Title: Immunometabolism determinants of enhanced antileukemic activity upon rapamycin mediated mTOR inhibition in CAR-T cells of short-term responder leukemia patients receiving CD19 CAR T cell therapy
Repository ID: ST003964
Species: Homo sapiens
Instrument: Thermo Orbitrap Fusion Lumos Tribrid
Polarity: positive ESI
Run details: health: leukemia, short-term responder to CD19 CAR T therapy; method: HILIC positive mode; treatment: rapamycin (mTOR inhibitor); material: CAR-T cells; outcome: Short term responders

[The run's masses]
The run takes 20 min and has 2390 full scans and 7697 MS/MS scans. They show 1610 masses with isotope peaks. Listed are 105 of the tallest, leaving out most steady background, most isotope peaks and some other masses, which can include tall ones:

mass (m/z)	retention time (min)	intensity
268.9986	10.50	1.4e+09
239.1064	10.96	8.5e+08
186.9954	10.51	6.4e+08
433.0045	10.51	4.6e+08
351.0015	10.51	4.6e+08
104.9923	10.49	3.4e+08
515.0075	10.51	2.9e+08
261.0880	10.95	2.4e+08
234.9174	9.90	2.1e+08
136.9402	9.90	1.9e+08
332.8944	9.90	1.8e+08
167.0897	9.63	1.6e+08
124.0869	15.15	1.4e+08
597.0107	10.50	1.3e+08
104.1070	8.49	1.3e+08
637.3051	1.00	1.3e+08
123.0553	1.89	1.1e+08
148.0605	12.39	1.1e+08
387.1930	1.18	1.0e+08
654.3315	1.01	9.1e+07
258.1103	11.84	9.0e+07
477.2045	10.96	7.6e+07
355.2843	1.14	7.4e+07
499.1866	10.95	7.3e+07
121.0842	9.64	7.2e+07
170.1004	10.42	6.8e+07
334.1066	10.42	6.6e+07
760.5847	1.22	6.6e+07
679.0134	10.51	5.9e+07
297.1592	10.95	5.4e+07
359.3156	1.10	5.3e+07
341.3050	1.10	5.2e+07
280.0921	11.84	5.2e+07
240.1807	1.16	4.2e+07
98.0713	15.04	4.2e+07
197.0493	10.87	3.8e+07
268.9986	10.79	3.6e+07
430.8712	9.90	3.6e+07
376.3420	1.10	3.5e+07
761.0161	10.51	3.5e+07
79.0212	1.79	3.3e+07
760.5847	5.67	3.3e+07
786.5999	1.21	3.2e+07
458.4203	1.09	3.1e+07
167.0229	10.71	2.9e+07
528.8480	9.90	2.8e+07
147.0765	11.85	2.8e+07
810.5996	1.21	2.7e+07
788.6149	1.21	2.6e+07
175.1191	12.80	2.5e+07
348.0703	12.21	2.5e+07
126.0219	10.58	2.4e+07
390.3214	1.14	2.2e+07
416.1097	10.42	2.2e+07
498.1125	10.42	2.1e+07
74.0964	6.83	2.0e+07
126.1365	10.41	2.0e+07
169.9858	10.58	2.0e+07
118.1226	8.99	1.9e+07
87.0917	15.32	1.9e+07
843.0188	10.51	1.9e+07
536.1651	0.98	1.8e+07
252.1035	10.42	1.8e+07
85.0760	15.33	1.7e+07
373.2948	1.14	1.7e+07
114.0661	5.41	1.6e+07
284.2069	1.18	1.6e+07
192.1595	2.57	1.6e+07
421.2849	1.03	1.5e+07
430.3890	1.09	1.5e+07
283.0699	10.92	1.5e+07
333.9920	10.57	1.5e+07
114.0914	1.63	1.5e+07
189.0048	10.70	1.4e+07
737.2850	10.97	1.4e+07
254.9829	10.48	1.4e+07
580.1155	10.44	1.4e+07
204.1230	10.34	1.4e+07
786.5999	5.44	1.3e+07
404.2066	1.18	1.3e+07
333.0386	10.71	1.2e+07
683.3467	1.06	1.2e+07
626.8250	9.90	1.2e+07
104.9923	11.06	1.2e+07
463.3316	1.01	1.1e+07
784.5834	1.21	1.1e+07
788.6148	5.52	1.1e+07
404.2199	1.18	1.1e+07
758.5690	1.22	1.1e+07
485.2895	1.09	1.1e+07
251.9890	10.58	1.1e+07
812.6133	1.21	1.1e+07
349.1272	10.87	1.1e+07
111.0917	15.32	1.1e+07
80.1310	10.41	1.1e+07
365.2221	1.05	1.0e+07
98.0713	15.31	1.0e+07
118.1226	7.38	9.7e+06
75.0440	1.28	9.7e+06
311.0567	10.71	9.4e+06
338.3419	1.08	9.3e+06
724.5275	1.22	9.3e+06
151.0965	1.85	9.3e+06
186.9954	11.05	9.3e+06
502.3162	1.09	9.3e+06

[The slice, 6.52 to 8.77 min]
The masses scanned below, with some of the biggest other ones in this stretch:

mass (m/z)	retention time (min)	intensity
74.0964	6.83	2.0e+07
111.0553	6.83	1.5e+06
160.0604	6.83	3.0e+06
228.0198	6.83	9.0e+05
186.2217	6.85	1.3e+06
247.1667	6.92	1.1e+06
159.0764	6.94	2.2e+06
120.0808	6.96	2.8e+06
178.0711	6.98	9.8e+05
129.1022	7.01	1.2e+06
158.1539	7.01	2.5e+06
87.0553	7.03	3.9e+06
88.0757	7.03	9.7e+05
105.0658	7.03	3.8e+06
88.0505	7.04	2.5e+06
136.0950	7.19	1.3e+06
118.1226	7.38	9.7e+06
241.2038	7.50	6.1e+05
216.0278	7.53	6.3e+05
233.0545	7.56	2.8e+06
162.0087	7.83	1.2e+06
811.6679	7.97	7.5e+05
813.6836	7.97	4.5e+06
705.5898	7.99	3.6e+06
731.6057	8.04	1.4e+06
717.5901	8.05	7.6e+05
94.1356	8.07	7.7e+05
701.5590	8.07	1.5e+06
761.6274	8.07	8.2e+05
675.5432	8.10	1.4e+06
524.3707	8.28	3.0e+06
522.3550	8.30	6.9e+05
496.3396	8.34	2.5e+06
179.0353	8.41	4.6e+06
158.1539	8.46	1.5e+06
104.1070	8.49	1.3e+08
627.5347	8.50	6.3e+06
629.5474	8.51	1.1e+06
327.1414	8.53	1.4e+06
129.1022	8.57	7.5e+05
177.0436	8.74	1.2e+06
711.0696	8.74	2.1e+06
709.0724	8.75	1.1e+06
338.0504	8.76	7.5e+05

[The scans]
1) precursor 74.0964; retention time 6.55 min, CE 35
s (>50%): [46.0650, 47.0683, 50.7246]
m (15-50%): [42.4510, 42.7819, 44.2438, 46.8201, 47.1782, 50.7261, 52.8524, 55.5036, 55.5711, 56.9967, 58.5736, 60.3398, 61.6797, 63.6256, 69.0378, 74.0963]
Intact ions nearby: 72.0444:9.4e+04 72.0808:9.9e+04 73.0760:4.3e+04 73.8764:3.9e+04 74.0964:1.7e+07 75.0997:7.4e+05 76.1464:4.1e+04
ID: The ion is C4H12N+. Possibly formed in the source. Much of the strong signal is not assigned to this ion.

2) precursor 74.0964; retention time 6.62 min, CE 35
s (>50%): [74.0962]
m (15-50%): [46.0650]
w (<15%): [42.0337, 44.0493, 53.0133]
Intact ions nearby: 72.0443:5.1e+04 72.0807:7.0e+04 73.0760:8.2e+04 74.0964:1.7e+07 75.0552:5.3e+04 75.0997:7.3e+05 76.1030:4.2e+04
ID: The ion is C4H12N+. Confidence 1.00. Likely class: Organonitrogen compounds. Possibly formed in the source.
Peak assignments:
m/z 74.0962 C4H12N+ (precursor)
m/z 46.0650 C2H8N+
m/z 44.0493 C2H6N+

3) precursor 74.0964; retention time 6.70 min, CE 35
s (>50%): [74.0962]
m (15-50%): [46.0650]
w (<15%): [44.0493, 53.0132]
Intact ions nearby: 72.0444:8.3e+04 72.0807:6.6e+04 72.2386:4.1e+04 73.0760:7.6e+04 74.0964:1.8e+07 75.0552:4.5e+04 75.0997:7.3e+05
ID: The ion is C4H12N+. Confidence 1.00. Likely class: Organonitrogen compounds. Possibly formed in the source.
Peak assignments:
m/z 74.0962 C4H12N+ (precursor)
m/z 46.0650 C2H8N+
m/z 44.0493 C2H6N+

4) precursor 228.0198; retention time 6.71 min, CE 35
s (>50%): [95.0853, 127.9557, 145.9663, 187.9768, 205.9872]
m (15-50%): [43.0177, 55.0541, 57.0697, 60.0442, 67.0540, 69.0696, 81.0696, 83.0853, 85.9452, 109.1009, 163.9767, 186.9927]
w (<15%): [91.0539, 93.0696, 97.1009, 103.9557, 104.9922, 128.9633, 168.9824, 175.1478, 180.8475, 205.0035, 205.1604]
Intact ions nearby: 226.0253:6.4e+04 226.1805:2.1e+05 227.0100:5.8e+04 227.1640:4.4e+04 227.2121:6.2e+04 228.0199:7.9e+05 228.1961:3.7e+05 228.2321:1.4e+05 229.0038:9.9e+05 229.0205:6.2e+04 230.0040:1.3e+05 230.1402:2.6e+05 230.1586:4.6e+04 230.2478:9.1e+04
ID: No formula scored well. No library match.

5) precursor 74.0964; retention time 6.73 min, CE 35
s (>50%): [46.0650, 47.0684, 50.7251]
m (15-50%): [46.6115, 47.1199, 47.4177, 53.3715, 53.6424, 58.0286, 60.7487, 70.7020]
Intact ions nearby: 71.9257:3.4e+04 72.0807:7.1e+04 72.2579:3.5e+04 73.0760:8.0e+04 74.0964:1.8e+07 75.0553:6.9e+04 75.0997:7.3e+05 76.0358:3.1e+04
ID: The ion is C4H12N+. Possibly formed in the source. Much of the strong signal is not assigned to this ion.

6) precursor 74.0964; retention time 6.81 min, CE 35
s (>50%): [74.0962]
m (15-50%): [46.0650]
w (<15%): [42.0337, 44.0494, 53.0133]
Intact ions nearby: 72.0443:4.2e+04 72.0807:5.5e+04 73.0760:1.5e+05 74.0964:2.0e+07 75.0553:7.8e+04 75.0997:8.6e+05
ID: The ion is C4H12N+. Confidence 1.00. Likely class: Organonitrogen compounds. Possibly formed in the source.
Peak assignments:
m/z 74.0962 C4H12N+ (precursor)
m/z 46.0650 C2H8N+
m/z 44.0494 C2H6N+

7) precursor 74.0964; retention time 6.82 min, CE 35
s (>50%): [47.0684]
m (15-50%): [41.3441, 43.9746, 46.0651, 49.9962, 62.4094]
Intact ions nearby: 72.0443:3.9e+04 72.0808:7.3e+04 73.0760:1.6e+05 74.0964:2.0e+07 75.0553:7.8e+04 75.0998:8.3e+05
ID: The ion is C4H12N+. Possibly formed in the source. Much of the strong signal is not assigned to this ion.

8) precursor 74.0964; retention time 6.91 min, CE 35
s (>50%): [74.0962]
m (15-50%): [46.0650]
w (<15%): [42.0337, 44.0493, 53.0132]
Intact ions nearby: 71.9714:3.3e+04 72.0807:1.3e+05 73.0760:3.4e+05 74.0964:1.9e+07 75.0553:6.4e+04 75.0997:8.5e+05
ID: The ion is C4H12N+. Confidence 1.00. Likely class: Organonitrogen compounds. Possibly formed in the source.
Peak assignments:
m/z 74.0962 C4H12N+ (precursor)
m/z 46.0650 C2H8N+
m/z 44.0493 C2H6N+

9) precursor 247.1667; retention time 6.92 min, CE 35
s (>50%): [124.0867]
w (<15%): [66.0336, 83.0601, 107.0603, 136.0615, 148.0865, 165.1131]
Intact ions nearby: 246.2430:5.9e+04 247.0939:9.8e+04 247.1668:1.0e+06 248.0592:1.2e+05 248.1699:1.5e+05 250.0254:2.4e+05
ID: Ion formula probably C12H19N6+. Confidence 0.74.
Peak assignments:
m/z 136.0615 C5H6N5+
m/z 124.0867 C6H10N3+

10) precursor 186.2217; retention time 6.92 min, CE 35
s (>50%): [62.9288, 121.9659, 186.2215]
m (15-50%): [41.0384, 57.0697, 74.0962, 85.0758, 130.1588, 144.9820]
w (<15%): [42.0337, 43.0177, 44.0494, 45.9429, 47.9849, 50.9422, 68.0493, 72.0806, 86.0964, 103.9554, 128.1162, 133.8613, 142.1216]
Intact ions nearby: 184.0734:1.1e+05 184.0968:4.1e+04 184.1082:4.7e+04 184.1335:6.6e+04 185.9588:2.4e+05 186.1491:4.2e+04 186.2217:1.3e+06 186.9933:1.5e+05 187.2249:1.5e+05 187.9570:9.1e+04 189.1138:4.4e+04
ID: The ion is C12H28N+. Much of the strong signal is not assigned to this ion.

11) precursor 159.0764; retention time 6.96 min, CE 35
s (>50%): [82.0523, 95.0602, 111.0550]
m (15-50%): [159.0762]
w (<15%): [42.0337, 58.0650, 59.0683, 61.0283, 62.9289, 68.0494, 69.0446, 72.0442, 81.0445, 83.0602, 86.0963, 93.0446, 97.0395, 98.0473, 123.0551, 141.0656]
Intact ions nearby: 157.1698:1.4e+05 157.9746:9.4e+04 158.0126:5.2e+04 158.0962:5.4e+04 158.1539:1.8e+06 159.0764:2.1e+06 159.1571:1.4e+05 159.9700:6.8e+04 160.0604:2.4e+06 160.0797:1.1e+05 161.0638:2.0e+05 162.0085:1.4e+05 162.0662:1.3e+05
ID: Tentatively 1-(1H-imidazol-4-yl)propane-1,2,3-triol, OCC(O)C(O)c1c[nH]cn1 (C6H10N2O3, [M+H]+). Confidence 0.67. Likely class: Azoles.
Structure candidates for C6H10N2O3 [M+H]+, most likely first:
1-(1H-imidazol-4-yl)propane-1,2,3-triol, OCC(O)C(O)c1c[nH]cn1 67%
1-(1H-imidazol-2-yl)propane-1,2,3-triol, OCC(O)C(O)c1ncc[nH]1 3%
not listed 30%
Peak assignments:
m/z 159.0762 C6H11N2O3+ (precursor)
m/z 141.0656 C6H9N2O2+
m/z 123.0551 C6H7N2O+
m/z 111.0550 C5H7N2O+
m/z 95.0602 C5H7N2+
m/z 81.0445 C4H5N2+
m/z 58.0650 C3H8N+

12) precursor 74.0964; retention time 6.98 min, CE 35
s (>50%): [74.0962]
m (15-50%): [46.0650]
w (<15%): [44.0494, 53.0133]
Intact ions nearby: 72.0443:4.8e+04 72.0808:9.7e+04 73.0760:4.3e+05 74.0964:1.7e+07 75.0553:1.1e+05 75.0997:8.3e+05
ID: The ion is C4H12N+. Confidence 1.00. Likely class: Organonitrogen compounds. Possibly formed in the source.
Peak assignments:
m/z 74.0962 C4H12N+ (precursor)
m/z 46.0650 C2H8N+
m/z 44.0494 C2H6N+

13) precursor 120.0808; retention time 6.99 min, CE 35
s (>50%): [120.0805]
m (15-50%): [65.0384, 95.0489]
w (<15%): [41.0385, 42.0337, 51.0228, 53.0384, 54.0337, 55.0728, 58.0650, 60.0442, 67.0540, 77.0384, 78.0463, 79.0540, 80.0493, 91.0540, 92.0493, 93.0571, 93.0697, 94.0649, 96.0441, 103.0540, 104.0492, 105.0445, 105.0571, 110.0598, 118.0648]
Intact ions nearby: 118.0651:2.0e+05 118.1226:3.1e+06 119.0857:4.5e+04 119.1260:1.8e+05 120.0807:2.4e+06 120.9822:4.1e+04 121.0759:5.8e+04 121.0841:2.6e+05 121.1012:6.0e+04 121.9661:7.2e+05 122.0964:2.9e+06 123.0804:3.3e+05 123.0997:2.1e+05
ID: The ion is C8H10N+. Confidence 1.00. Likely class: Pyridines and derivatives.
Peak assignments:
m/z 120.0805 C8H10N+ (precursor)
m/z 105.0571 C7H7N+•
m/z 104.0492 C7H6N+
m/z 103.0540 C8H7+
m/z 94.0649 C6H8N+
m/z 93.0697 C7H9+
m/z 92.0493 C6H6N+
m/z 91.0540 C7H7+
m/z 80.0493 C5H6N+
m/z 79.0540 C6H7+
m/z 77.0384 C6H5+
m/z 67.0540 C5H7+
m/z 65.0384 C5H5+
m/z 53.0384 C4H5+
m/z 51.0228 C4H3+
m/z 42.0337 C2H4N+
m/z 41.0385 C3H5+

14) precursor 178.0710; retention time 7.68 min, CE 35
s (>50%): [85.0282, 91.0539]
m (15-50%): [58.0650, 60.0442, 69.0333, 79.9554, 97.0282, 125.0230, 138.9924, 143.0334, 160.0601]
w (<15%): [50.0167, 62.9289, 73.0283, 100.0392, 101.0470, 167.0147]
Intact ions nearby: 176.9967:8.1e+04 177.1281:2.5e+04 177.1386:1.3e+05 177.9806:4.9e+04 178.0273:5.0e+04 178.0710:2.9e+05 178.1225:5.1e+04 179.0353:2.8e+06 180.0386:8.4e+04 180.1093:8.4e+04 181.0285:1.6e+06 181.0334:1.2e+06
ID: The ion is C6H12NO5+. Confidence 0.98.
Peak assignments:
m/z 160.0601 C6H10NO4+
m/z 143.0334 C6H7O4+
m/z 125.0230 C6H5O3+
m/z 100.0392 C4H6NO2+
m/z 97.0282 C5H5O2+
m/z 85.0282 C4H5O2+
m/z 73.0283 C3H5O2+
m/z 69.0333 C4H5O+
m/z 60.0442 C2H6NO+
m/z 58.0650 C3H8N+

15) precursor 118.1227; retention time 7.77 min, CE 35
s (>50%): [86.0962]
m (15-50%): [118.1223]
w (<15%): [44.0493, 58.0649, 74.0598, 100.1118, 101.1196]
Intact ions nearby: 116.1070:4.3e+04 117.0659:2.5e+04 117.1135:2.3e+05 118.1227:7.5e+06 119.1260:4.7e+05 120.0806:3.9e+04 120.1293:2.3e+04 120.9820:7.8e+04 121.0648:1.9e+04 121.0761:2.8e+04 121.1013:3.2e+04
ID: The ion is C6H16NO+. Confidence 1.00.
Peak assignments:
m/z 118.1223 C6H16NO+ (precursor)
m/z 86.0962 C5H12N+
m/z 58.0649 C3H8N+

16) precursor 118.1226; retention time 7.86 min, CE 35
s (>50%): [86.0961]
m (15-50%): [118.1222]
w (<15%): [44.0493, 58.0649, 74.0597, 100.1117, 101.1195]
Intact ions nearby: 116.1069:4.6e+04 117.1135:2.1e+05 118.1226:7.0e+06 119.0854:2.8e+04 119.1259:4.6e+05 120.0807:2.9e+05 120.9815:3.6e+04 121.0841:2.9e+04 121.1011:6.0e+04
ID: The ion is C6H16NO+. Confidence 1.00.
Peak assignments:
m/z 118.1222 C6H16NO+ (precursor)
m/z 86.0961 C5H12N+
m/z 58.0649 C3H8N+

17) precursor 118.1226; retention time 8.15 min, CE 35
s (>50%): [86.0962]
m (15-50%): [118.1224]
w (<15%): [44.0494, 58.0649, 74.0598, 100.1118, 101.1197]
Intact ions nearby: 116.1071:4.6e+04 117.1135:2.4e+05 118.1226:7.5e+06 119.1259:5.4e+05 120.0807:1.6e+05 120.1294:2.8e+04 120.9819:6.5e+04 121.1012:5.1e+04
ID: The ion is C6H16NO+. Confidence 1.00.
Peak assignments:
m/z 118.1224 C6H16NO+ (precursor)
m/z 86.0962 C5H12N+
m/z 58.0649 C3H8N+

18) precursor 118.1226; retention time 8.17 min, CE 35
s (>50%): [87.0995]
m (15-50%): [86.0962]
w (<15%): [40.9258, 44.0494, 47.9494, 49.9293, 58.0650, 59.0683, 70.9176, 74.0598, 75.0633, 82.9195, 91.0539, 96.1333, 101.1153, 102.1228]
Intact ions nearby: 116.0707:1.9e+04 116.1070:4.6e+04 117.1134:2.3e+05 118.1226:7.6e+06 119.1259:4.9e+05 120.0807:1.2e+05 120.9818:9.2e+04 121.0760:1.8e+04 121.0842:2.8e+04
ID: Ion formula probably C6H16NO+. Much of the strong signal is not assigned to this ion.

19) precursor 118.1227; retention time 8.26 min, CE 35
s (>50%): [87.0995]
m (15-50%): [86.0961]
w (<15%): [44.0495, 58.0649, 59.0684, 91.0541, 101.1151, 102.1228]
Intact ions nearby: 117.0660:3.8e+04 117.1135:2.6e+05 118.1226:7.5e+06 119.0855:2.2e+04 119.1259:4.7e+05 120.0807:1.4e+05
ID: Ion formula probably C6H16NO+. Much of the strong signal is not assigned to this ion.

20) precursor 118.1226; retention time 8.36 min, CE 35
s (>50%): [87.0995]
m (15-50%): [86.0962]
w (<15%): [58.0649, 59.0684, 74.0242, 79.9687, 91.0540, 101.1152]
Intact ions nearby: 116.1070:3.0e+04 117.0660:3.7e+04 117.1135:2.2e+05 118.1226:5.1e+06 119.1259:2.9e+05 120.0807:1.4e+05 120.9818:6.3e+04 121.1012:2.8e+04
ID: Ion formula probably C6H16NO+. Much of the strong signal is not assigned to this ion.

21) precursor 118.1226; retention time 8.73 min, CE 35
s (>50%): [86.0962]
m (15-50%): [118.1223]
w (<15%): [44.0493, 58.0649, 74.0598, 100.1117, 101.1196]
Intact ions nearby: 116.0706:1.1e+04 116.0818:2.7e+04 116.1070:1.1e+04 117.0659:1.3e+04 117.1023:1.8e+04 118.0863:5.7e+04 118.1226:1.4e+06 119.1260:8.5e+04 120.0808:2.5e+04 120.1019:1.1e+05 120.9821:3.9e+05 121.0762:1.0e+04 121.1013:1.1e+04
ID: The ion is C6H16NO+. Confidence 1.00.
Peak assignments:
m/z 118.1223 C6H16NO+ (precursor)
m/z 86.0962 C5H12N+
m/z 58.0649 C3H8N+

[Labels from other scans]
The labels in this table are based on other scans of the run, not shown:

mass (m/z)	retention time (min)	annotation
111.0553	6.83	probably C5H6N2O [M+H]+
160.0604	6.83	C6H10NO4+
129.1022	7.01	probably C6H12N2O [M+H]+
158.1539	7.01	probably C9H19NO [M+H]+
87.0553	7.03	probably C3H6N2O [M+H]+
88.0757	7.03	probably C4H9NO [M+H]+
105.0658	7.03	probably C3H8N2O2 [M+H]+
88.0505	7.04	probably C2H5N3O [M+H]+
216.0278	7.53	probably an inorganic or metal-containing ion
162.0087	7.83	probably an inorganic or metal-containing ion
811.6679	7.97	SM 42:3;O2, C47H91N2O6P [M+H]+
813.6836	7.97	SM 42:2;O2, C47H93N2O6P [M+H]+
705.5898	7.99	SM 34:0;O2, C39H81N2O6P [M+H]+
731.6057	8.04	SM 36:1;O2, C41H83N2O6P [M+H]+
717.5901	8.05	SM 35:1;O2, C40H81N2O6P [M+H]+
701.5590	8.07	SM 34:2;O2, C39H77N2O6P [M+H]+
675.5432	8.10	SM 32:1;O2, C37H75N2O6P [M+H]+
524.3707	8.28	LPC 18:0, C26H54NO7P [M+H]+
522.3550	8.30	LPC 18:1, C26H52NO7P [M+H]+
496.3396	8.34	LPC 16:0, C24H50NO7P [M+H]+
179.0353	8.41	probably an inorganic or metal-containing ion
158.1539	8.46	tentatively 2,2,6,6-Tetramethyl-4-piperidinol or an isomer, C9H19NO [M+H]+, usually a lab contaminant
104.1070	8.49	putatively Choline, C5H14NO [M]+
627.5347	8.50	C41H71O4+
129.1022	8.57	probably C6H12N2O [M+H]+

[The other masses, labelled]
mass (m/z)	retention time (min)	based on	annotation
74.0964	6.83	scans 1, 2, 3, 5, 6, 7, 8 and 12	probably C4H12N+ (the spectrum may be mixed)
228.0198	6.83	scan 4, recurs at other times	unknown (perhaps background, or a peak's tail)
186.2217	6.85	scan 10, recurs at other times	probably C12H28N+ (the spectrum may be mixed) (perhaps background, or a peak's tail)
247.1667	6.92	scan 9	tentatively C12H19N6+
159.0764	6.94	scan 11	tentatively 1-(1H-imidazol-4-yl)propane-1,2,3-triol, C6H10N2O3 [M+H]+
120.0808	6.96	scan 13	C8H10N+
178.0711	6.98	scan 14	C6H12NO5+
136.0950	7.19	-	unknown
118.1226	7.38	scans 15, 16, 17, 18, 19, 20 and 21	C6H16NO+
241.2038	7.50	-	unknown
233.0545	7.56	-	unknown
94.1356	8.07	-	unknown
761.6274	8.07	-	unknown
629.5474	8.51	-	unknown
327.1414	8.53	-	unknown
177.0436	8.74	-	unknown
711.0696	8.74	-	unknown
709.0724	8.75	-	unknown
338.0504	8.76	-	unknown